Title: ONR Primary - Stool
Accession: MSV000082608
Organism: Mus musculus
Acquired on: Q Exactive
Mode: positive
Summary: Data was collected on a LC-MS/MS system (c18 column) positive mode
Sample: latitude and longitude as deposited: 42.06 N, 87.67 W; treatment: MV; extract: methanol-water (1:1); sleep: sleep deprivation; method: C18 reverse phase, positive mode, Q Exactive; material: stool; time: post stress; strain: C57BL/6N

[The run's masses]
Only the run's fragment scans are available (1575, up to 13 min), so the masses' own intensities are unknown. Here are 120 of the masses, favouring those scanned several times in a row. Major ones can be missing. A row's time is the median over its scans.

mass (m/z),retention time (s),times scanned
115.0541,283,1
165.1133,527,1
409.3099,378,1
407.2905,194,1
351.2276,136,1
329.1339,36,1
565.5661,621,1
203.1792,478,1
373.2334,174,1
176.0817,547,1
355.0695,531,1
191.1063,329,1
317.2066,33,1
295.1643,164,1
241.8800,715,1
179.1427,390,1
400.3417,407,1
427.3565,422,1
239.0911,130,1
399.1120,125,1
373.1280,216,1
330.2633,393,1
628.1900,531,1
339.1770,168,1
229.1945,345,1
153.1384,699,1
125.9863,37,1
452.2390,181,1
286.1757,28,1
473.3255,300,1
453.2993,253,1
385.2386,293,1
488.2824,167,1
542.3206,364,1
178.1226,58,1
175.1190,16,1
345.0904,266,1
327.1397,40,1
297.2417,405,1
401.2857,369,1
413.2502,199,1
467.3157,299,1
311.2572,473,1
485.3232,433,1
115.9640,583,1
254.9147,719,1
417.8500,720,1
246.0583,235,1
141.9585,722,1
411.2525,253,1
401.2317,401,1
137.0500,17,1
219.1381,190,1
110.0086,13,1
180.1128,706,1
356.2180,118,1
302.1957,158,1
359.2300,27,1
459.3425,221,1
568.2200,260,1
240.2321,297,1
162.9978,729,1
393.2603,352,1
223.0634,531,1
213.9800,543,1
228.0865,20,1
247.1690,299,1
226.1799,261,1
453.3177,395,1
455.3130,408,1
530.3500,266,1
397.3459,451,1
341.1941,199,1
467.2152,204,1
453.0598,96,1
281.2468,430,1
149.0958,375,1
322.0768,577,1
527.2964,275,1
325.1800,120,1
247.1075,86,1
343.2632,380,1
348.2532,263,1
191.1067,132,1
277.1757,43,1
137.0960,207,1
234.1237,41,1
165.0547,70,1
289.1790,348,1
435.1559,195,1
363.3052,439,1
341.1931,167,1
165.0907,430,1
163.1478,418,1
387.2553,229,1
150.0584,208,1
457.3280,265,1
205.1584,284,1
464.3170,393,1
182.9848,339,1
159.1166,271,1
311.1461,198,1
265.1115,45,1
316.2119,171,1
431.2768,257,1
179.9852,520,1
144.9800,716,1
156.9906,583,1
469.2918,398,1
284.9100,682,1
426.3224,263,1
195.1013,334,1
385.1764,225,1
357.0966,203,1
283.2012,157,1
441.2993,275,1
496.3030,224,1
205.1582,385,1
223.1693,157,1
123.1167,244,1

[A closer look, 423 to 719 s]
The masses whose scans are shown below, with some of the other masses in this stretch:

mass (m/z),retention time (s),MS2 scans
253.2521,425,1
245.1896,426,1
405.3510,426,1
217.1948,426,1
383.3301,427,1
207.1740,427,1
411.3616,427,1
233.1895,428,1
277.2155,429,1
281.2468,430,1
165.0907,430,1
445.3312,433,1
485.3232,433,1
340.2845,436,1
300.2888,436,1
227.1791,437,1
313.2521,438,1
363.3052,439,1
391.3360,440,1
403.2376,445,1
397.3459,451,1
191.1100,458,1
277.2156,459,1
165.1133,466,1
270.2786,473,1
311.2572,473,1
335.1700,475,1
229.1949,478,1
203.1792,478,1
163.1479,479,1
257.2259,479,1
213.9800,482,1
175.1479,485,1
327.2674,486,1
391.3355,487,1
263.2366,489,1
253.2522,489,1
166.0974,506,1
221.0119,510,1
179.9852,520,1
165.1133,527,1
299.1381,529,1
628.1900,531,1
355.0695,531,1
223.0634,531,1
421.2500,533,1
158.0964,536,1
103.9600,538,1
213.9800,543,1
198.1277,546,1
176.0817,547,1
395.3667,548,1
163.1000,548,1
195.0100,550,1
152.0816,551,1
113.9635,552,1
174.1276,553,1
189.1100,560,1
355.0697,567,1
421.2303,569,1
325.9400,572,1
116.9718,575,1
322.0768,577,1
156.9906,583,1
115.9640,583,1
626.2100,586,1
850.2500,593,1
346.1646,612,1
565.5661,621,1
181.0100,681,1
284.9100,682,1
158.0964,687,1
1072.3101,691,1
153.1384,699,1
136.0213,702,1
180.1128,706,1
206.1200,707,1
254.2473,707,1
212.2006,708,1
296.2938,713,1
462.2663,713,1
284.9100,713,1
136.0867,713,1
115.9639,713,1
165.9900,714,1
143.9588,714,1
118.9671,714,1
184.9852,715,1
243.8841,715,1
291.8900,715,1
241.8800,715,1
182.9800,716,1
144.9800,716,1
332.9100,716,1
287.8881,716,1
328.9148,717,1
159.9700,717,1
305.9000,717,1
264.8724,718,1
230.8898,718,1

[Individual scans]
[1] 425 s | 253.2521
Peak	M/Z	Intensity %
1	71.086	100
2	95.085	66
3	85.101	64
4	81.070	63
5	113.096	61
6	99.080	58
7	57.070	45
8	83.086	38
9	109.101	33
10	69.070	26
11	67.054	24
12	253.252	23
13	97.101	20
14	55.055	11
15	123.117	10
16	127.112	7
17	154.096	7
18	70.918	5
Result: Composition C17H33O+; not identified further.
Annotated peaks:
  m/z 55.055 C4H7+
  m/z 57.070 C4H9+
  m/z 67.054 C5H7+
  m/z 69.070 C5H9+
  m/z 71.086 C5H11+
  m/z 81.070 C6H9+
  m/z 83.086 C6H11+
  m/z 85.101 C6H13+
  m/z 95.085 C7H11+
  m/z 97.101 C7H13+
  m/z 99.080 C6H11O+
  m/z 109.101 C8H13+
  m/z 113.096 C7H13O+
  m/z 123.117 C9H15+
  m/z 127.112 C8H15O+
  m/z 253.252 C17H33O+ precursor

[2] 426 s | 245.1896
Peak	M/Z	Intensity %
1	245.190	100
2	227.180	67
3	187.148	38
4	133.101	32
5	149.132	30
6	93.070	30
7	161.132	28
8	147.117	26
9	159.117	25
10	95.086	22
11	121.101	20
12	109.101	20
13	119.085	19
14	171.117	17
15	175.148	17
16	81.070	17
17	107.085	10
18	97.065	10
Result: Composition C17H25O+; not identified further.
Annotated peaks:
  m/z 81.070 C6H9+
  m/z 93.070 C7H9+
  m/z 95.086 C7H11+
  m/z 97.065 C6H9O+
  m/z 107.085 C8H11+
  m/z 109.101 C8H13+
  m/z 119.085 C9H11+
  m/z 121.101 C9H13+
  m/z 133.101 C10H13+
  m/z 147.117 C11H15+
  m/z 149.132 C11H17+
  m/z 159.117 C12H15+
  m/z 161.132 C12H17+
  m/z 171.117 C13H15+
  m/z 175.148 C13H19+
  m/z 187.148 C14H19+
  m/z 227.180 C17H23+
  m/z 245.190 C17H25O+ precursor

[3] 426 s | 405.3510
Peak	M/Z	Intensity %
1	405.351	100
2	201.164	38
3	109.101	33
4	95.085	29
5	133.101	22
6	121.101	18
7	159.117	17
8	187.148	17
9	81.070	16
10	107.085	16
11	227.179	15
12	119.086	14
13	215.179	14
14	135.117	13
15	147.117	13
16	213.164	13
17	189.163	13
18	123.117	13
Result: Composition C30H45+; not identified further.
Annotated peaks:
  m/z 81.070 C6H9+
  m/z 95.085 C7H11+
  m/z 107.085 C8H11+
  m/z 109.101 C8H13+
  m/z 119.086 C9H11+
  m/z 121.101 C9H13+
  m/z 123.117 C9H15+
  m/z 133.101 C10H13+
  m/z 135.117 C10H15+
  m/z 147.117 C11H15+
  m/z 159.117 C12H15+
  m/z 187.148 C14H19+
  m/z 189.163 C14H21+
  m/z 201.164 C15H21+
  m/z 213.164 C16H21+
  m/z 215.179 C16H23+
  m/z 227.179 C17H23+
  m/z 405.351 C30H45+ precursor

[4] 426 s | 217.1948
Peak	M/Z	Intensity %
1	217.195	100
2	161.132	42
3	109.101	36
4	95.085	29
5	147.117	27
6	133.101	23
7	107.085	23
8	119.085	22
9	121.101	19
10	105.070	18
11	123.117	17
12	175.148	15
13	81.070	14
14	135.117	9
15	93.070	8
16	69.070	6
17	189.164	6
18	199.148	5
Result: Composition C16H25+; not identified further.
Annotated peaks:
  m/z 69.070 C5H9+
  m/z 81.070 C6H9+
  m/z 93.070 C7H9+
  m/z 95.085 C7H11+
  m/z 105.070 C8H9+
  m/z 107.085 C8H11+
  m/z 109.101 C8H13+
  m/z 119.085 C9H11+
  m/z 121.101 C9H13+
  m/z 123.117 C9H15+
  m/z 133.101 C10H13+
  m/z 135.117 C10H15+
  m/z 147.117 C11H15+
  m/z 161.132 C12H17+
  m/z 175.148 C13H19+
  m/z 189.164 C14H21+
  m/z 217.195 C16H25+ precursor

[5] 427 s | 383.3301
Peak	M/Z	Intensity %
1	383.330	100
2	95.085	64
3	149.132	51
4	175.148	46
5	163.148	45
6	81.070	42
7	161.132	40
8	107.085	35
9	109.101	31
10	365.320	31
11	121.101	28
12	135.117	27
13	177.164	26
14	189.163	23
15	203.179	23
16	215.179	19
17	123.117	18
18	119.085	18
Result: Composition C27H43O+; not identified further.
Annotated peaks:
  m/z 81.070 C6H9+
  m/z 95.085 C7H11+
  m/z 107.085 C8H11+
  m/z 109.101 C8H13+
  m/z 119.085 C9H11+
  m/z 121.101 C9H13+
  m/z 123.117 C9H15+
  m/z 135.117 C10H15+
  m/z 149.132 C11H17+
  m/z 161.132 C12H17+
  m/z 163.148 C12H19+
  m/z 175.148 C13H19+
  m/z 177.164 C13H21+
  m/z 189.163 C14H21+
  m/z 203.179 C15H23+
  m/z 215.179 C16H23+
  m/z 365.320 C27H41+
  m/z 383.330 C27H43O+ precursor

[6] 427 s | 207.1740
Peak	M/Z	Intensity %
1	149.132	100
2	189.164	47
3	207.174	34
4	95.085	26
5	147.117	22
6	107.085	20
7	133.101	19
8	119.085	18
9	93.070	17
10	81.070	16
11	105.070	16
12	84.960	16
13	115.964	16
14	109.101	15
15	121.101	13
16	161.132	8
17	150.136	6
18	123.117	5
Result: Composition C14H23O+; not identified further.
Ranked candidates for C14H22O [M+H]+:
  alpha-Irone, CC(=O)C=CC1C(C)=CCC(C)C1(C)C, p=10%
  other, p=90%
Annotated peaks:
  m/z 81.070 C6H9+
  m/z 93.070 C7H9+
  m/z 95.085 C7H11+
  m/z 105.070 C8H9+
  m/z 107.085 C8H11+
  m/z 109.101 C8H13+
  m/z 119.085 C9H11+
  m/z 121.101 C9H13+
  m/z 123.117 C9H15+
  m/z 133.101 C10H13+
  m/z 147.117 C11H15+
  m/z 149.132 C11H17+
  m/z 161.132 C12H17+
  m/z 189.164 C14H21+
  m/z 207.174 C14H23O+ precursor

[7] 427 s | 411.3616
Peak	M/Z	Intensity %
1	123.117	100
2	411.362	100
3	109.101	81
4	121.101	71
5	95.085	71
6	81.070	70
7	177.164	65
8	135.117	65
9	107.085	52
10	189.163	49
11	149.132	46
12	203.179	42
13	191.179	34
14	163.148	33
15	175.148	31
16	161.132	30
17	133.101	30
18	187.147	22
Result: Composition C29H47O+; not identified further.
Annotated peaks:
  m/z 81.070 C6H9+
  m/z 95.085 C7H11+
  m/z 107.085 C8H11+
  m/z 109.101 C8H13+
  m/z 121.101 C9H13+
  m/z 123.117 C9H15+
  m/z 133.101 C10H13+
  m/z 135.117 C10H15+
  m/z 149.132 C11H17+
  m/z 161.132 C12H17+
  m/z 163.148 C12H19+
  m/z 175.148 C13H19+
  m/z 177.164 C13H21+
  m/z 187.147 C14H19+
  m/z 189.163 C14H21+
  m/z 191.179 C14H23+
  m/z 203.179 C15H23+
  m/z 411.362 C29H47O+ precursor

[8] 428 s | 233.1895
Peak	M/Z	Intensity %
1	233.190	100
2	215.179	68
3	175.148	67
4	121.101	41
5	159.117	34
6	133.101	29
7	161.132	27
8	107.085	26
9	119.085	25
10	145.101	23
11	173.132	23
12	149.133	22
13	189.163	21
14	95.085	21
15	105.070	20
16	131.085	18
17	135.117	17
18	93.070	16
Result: Composition C16H25O+; not identified further.
Annotated peaks:
  m/z 93.070 C7H9+
  m/z 95.085 C7H11+
  m/z 105.070 C8H9+
  m/z 107.085 C8H11+
  m/z 119.085 C9H11+
  m/z 121.101 C9H13+
  m/z 131.085 C10H11+
  m/z 133.101 C10H13+
  m/z 135.117 C10H15+
  m/z 145.101 C11H13+
  m/z 149.133 C11H17+
  m/z 159.117 C12H15+
  m/z 161.132 C12H17+
  m/z 173.132 C13H17+
  m/z 175.148 C13H19+
  m/z 189.163 C14H21+
  m/z 215.179 C16H23+
  m/z 233.190 C16H25O+ precursor

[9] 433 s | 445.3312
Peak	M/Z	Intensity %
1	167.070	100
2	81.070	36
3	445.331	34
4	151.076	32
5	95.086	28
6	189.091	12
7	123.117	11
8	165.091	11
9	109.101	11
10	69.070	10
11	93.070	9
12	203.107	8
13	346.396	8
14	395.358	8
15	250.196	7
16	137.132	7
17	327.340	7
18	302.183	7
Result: Composition C28H45O4+; not identified further.
Annotated peaks:
  m/z 69.070 C5H9+
  m/z 81.070 C6H9+
  m/z 93.070 C7H9+
  m/z 95.086 C7H11+
  m/z 109.101 C8H13+
  m/z 123.117 C9H15+
  m/z 137.132 C10H17+
  m/z 151.076 C9H11O2+
  m/z 165.091 C10H13O2+
  m/z 167.070 C9H11O3+
  m/z 189.091 C12H13O2+
  m/z 203.107 C13H15O2+
  m/z 445.331 C28H45O4+ precursor

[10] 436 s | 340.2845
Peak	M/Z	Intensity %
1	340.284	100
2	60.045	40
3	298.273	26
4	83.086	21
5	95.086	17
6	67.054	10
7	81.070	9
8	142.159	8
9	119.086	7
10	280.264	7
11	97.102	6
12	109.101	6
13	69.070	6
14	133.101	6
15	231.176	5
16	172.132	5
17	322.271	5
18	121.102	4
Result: Likely formula C20H37NO3 ([M+H]+, ion C20H38NO3+).
Annotated peaks:
  m/z 60.045 C2H6NO+
  m/z 67.054 C5H7+
  m/z 69.070 C5H9+
  m/z 81.070 C6H9+
  m/z 83.086 C6H11+
  m/z 95.086 C7H11+
  m/z 97.102 C7H13+
  m/z 109.101 C8H13+
  m/z 119.086 C9H11+
  m/z 121.102 C9H13+
  m/z 133.101 C10H13+
  m/z 142.159 C9H20N+
  m/z 280.264 C18H34NO+
  m/z 298.273 C18H36NO2+
  m/z 340.284 C20H38NO3+ precursor

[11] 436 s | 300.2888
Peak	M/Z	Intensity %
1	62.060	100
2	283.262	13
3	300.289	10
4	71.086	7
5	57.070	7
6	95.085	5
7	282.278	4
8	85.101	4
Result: [M+H]+, C18H37NO2, CCCCCCCCCCCCCCCC(=O)NCCO, Palmitoylethanolamide [level 2] Chain, branch and double-bond positions are not determined.
Annotated peaks:
  m/z 57.070 C4H9+
  m/z 62.060 C2H8NO+
  m/z 71.086 C5H11+
  m/z 85.101 C6H13+
  m/z 95.085 C7H11+
  m/z 282.278 C18H36NO+
  m/z 283.262 C18H35O2+
  m/z 300.289 C18H38NO2+ precursor

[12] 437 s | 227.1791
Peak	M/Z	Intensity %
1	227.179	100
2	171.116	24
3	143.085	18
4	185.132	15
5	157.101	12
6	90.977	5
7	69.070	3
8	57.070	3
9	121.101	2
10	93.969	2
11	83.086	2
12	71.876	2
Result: Composition C17H23+; not identified further.
Annotated peaks:
  m/z 57.070 C4H9+
  m/z 69.070 C5H9+
  m/z 83.086 C6H11+
  m/z 121.101 C9H13+
  m/z 143.085 C11H11+
  m/z 157.101 C12H13+
  m/z 171.116 C13H15+
  m/z 185.132 C14H17+
  m/z 227.179 C17H23+ precursor

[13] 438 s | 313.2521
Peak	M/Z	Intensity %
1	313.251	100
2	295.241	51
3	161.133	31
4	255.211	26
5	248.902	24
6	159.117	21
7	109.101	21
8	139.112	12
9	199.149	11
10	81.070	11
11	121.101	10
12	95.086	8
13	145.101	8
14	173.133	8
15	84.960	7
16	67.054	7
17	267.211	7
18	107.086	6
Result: Composition C22H33O+; not identified further.
Ranked candidates:
  CC(C=O)C1CCC2C3=CC=C4CCCCC4(C)C3CCC21C as [M+H]+, p=11%
  CC(C=O)C1CCC2C3CC=C4CC(O)CCC4(C)C3CCC12C as [M+H-H2O]+, p=8%
  CC(=O)C1CCC2C3=CC=C4CC(C)CCC4(C)C3CCC12C as [M+H]+, p=4%
  CC(=O)C1C(C)CC2C3CCC4CC=CCC4(C)C3=CCC21C as [M+H]+, p=4%
  other, p=73%
Annotated peaks:
  m/z 67.054 C5H7+
  m/z 81.070 C6H9+
  m/z 95.086 C7H11+
  m/z 107.086 C8H11+
  m/z 109.101 C8H13+
  m/z 121.101 C9H13+
  m/z 139.112 C9H15O+
  m/z 145.101 C11H13+
  m/z 159.117 C12H15+
  m/z 161.133 C12H17+
  m/z 173.133 C13H17+
  m/z 255.211 C19H27+
  m/z 267.211 C20H27+
  m/z 295.241 C22H31+
  m/z 313.251 C22H33O+ precursor

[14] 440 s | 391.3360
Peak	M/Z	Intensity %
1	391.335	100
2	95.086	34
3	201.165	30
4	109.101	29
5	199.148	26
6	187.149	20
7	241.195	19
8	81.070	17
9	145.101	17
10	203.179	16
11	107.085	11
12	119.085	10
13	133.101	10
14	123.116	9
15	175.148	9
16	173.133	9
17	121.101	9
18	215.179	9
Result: Composition C29H43+; not identified further. This ion alone may not settle the call.
Annotated peaks:
  m/z 81.070 C6H9+
  m/z 95.086 C7H11+
  m/z 107.085 C8H11+
  m/z 109.101 C8H13+
  m/z 119.085 C9H11+
  m/z 121.101 C9H13+
  m/z 123.116 C9H15+
  m/z 133.101 C10H13+
  m/z 145.101 C11H13+
  m/z 173.133 C13H17+
  m/z 175.148 C13H19+
  m/z 187.149 C14H19+
  m/z 199.148 C15H19+
  m/z 201.165 C15H21+
  m/z 203.179 C15H23+
  m/z 215.179 C16H23+
  m/z 241.195 C18H25+
  m/z 391.335 C29H43+ precursor

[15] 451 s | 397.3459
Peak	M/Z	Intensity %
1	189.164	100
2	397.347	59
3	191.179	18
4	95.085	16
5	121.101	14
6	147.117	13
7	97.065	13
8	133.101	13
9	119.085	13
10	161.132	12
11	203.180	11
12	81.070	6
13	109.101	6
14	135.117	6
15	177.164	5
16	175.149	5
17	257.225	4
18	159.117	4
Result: Composition C28H45O+; not identified further.
Annotated peaks:
  m/z 81.070 C6H9+
  m/z 95.085 C7H11+
  m/z 97.065 C6H9O+
  m/z 109.101 C8H13+
  m/z 119.085 C9H11+
  m/z 121.101 C9H13+
  m/z 133.101 C10H13+
  m/z 135.117 C10H15+
  m/z 147.117 C11H15+
  m/z 161.132 C12H17+
  m/z 175.149 C13H19+
  m/z 177.164 C13H21+
  m/z 189.164 C14H21+
  m/z 191.179 C14H23+
  m/z 203.180 C15H23+
  m/z 397.347 C28H45O+ precursor

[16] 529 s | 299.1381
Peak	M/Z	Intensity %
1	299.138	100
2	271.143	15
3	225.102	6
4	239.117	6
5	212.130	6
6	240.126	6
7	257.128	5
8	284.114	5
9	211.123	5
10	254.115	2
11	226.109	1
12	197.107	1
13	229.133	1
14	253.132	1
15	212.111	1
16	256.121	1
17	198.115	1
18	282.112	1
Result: Likely formula C17H18N2O3 ([M+H]+, ion C17H19N2O3+).
Annotated peaks:
  m/z 197.107 C13H13N2+
  m/z 211.123 C14H15N2+
  m/z 225.102 C14H13N2O+
  m/z 229.133 C14H17N2O+
  m/z 239.117 C15H15N2O+
  m/z 240.126 C15H16N2O+•
  m/z 257.128 C15H17N2O2+
  m/z 271.143 C16H19N2O2+
  m/z 282.112 C17H16NO3+
  m/z 299.138 C17H19N2O3+ precursor

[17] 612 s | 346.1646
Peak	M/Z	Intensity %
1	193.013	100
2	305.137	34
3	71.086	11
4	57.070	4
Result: The ion is best explained as C19H24NO5+.
Annotated peaks:
  m/z 57.070 C4H9+
  m/z 71.086 C5H11+
  m/z 193.013 C9H5O5+
  m/z 305.137 C17H21O5+

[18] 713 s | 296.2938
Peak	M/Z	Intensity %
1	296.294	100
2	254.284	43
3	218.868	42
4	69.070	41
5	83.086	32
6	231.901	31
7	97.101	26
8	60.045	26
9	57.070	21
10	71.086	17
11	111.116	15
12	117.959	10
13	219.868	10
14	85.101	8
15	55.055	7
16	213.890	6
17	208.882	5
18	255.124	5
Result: Composition C19H38NO+; not identified further. A better scan would help confirm this.
Annotated peaks:
  m/z 55.055 C4H7+
  m/z 57.070 C4H9+
  m/z 60.045 C2H6NO+
  m/z 69.070 C5H9+
  m/z 71.086 C5H11+
  m/z 83.086 C6H11+
  m/z 85.101 C6H13+
  m/z 97.101 C7H13+
  m/z 111.116 C8H15+
  m/z 254.284 C17H36N+
  m/z 296.294 C19H38NO+ precursor

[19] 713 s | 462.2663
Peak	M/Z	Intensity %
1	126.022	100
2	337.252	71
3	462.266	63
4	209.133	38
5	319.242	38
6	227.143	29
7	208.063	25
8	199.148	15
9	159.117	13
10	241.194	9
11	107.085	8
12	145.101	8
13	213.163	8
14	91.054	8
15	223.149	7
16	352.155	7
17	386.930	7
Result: Tentative composition C26H40NO4S+.
Annotated peaks:
  m/z 91.054 C7H7+
  m/z 107.085 C8H11+
  m/z 126.022 C2H8NO3S+
  m/z 145.101 C11H13+
  m/z 159.117 C12H15+
  m/z 199.148 C15H19+
  m/z 208.063 C7H14NO4S+
  m/z 209.133 C16H17+
  m/z 213.163 C16H21+
  m/z 227.143 C16H19O+
  m/z 319.242 C24H31+
  m/z 337.252 C24H33O+
  m/z 462.266 C26H40NO4S+ precursor

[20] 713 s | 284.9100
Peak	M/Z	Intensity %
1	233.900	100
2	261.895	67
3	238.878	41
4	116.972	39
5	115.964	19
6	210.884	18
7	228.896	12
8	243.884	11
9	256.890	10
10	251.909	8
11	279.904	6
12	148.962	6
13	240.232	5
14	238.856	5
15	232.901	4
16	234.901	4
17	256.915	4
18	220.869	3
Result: Likely inorganic or metal-containing ion.

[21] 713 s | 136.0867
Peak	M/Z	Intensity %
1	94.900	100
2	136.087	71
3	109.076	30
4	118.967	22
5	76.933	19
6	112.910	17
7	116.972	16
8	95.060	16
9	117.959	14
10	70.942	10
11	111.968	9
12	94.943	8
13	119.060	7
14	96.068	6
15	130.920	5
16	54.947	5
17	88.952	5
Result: Tentative composition C7H10N3+.

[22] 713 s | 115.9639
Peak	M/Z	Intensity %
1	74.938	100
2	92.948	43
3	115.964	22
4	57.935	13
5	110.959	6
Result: Likely inorganic or metal-containing ion.

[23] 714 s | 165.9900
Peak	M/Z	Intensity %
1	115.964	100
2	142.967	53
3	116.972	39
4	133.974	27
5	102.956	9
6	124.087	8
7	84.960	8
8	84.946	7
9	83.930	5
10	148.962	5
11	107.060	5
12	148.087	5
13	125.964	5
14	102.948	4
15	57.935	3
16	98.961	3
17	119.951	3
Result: Likely inorganic or metal-containing ion.

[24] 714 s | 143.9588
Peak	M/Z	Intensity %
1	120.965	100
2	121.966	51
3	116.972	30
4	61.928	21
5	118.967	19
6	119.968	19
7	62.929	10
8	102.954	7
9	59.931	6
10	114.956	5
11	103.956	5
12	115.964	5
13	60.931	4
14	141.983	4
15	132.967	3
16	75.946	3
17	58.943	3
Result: Likely inorganic or metal-containing ion.

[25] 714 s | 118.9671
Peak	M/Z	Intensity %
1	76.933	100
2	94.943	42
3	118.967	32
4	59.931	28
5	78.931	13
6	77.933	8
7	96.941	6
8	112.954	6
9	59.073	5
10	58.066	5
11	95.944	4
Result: Likely inorganic or metal-containing ion.

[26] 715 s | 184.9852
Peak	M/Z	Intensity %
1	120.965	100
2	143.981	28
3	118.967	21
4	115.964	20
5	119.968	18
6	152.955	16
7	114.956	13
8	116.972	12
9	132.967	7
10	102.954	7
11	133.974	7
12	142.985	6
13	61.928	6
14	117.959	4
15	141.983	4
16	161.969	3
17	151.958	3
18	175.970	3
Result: Likely inorganic or metal-containing ion.

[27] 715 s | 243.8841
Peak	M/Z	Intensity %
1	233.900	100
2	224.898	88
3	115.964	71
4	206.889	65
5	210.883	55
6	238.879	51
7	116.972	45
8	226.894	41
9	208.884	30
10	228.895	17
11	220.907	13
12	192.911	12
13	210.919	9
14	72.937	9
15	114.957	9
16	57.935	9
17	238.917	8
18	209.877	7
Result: Likely inorganic or metal-containing ion.

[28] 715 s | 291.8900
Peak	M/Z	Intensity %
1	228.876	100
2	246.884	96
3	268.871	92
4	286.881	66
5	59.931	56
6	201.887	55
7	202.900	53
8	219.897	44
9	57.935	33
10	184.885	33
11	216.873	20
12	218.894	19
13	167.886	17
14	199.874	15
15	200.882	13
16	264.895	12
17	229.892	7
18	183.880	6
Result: Likely inorganic or metal-containing ion.

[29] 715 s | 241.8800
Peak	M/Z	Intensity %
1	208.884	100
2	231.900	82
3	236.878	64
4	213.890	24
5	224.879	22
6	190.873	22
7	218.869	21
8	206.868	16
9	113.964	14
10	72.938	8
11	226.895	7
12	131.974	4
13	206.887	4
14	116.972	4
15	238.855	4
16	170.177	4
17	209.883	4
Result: Likely inorganic or metal-containing ion.

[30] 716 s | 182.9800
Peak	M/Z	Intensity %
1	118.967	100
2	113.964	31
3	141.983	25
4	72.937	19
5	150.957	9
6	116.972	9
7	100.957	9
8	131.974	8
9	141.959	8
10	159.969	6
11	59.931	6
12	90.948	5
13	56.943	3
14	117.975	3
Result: Likely inorganic or metal-containing ion.

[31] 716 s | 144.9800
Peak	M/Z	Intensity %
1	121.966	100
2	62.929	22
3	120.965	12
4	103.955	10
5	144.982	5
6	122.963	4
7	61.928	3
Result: Likely inorganic or metal-containing ion.

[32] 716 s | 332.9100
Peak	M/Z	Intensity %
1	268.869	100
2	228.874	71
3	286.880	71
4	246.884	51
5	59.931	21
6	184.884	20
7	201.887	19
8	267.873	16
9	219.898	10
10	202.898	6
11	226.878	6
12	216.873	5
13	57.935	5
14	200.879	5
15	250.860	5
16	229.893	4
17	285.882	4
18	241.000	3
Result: Likely inorganic or metal-containing ion.

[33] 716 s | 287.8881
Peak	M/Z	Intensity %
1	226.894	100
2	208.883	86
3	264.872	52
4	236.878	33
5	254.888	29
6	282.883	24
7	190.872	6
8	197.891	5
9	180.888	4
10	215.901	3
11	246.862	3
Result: Likely inorganic or metal-containing ion.

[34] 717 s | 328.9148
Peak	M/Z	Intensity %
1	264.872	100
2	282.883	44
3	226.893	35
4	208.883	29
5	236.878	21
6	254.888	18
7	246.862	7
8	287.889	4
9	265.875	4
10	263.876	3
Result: Likely inorganic or metal-containing ion.

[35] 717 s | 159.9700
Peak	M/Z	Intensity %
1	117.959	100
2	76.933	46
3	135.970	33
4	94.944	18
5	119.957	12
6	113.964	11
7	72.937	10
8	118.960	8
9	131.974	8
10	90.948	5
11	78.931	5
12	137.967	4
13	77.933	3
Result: Likely inorganic or metal-containing ion.

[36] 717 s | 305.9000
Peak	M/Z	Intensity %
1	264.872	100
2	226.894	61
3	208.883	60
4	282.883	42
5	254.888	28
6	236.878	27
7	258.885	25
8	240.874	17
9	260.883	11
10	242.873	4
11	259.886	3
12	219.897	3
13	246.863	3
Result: Likely inorganic or metal-containing ion.

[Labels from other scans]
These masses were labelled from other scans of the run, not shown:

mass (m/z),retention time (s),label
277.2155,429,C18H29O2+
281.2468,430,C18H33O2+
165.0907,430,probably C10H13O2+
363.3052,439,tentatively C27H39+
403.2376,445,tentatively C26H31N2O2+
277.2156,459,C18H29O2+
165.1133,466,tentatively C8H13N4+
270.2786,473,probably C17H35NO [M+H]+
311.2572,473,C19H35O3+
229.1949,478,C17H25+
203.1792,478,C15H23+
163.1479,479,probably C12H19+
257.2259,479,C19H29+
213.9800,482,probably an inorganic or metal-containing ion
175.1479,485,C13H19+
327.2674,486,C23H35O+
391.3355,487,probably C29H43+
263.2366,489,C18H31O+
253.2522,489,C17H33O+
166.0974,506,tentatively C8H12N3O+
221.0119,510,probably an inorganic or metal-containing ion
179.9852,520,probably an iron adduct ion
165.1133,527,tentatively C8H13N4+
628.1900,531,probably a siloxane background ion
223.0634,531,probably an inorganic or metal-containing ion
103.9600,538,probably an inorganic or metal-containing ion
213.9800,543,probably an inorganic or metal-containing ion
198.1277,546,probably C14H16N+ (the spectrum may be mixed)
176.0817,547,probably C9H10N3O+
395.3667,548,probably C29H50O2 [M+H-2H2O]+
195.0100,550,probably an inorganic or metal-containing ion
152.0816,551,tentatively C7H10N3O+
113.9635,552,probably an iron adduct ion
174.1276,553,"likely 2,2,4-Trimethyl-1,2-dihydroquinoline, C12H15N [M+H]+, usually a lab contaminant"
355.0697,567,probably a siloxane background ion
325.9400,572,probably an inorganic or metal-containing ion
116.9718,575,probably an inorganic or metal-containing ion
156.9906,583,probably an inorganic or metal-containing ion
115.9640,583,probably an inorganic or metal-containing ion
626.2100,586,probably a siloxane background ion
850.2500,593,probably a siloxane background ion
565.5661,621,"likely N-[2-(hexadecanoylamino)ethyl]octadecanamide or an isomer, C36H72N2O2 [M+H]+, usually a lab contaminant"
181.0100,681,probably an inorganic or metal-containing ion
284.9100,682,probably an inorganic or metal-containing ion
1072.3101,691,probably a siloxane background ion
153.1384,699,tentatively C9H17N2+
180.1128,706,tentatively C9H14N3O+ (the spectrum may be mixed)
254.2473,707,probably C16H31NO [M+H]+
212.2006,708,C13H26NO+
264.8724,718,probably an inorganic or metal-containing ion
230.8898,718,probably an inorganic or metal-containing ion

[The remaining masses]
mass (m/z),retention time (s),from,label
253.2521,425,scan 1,C17H33O+
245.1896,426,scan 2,C17H25O+
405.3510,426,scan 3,C30H45+
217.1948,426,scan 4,C16H25+
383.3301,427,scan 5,C27H43O+
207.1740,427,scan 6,C14H23O+
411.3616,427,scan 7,C29H47O+
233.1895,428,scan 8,C16H25O+
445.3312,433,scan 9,C28H45O4+
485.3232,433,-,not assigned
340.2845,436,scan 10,probably C20H37NO3 [M+H]+
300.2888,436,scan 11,"putatively Palmitoylethanolamide or an isomer, C18H37NO2 [M+H]+"
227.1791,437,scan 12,C17H23+
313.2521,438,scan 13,C22H33O+
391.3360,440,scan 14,probably C29H43+
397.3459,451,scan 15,C28H45O+
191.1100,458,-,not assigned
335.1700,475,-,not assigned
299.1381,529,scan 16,probably C17H18N2O3 [M+H]+
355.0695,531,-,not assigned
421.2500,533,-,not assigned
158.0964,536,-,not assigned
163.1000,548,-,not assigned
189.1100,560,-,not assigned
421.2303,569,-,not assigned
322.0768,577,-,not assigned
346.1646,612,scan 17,C19H24NO5+
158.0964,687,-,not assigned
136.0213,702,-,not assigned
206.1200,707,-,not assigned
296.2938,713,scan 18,probably C19H38NO+
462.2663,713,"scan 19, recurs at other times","tentatively C26H40NO4S+ (perhaps background, or a peak's tail)"
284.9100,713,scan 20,probably an inorganic or metal-containing ion
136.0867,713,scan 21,tentatively C7H10N3+
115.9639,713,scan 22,probably an inorganic or metal-containing ion
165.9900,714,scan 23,probably an inorganic or metal-containing ion
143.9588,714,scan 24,probably an inorganic or metal-containing ion
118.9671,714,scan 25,probably an inorganic or metal-containing ion
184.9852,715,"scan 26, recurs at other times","probably an inorganic or metal-containing ion (perhaps background, or a peak's tail)"
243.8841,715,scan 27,probably an inorganic or metal-containing ion
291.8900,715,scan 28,probably an inorganic or metal-containing ion
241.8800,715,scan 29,probably an inorganic or metal-containing ion
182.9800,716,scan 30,probably an inorganic or metal-containing ion
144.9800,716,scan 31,probably an inorganic or metal-containing ion
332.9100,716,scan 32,probably an inorganic or metal-containing ion
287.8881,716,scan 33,probably an inorganic or metal-containing ion
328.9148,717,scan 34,probably an inorganic or metal-containing ion
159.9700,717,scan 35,probably an inorganic or metal-containing ion
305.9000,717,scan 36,probably an inorganic or metal-containing ion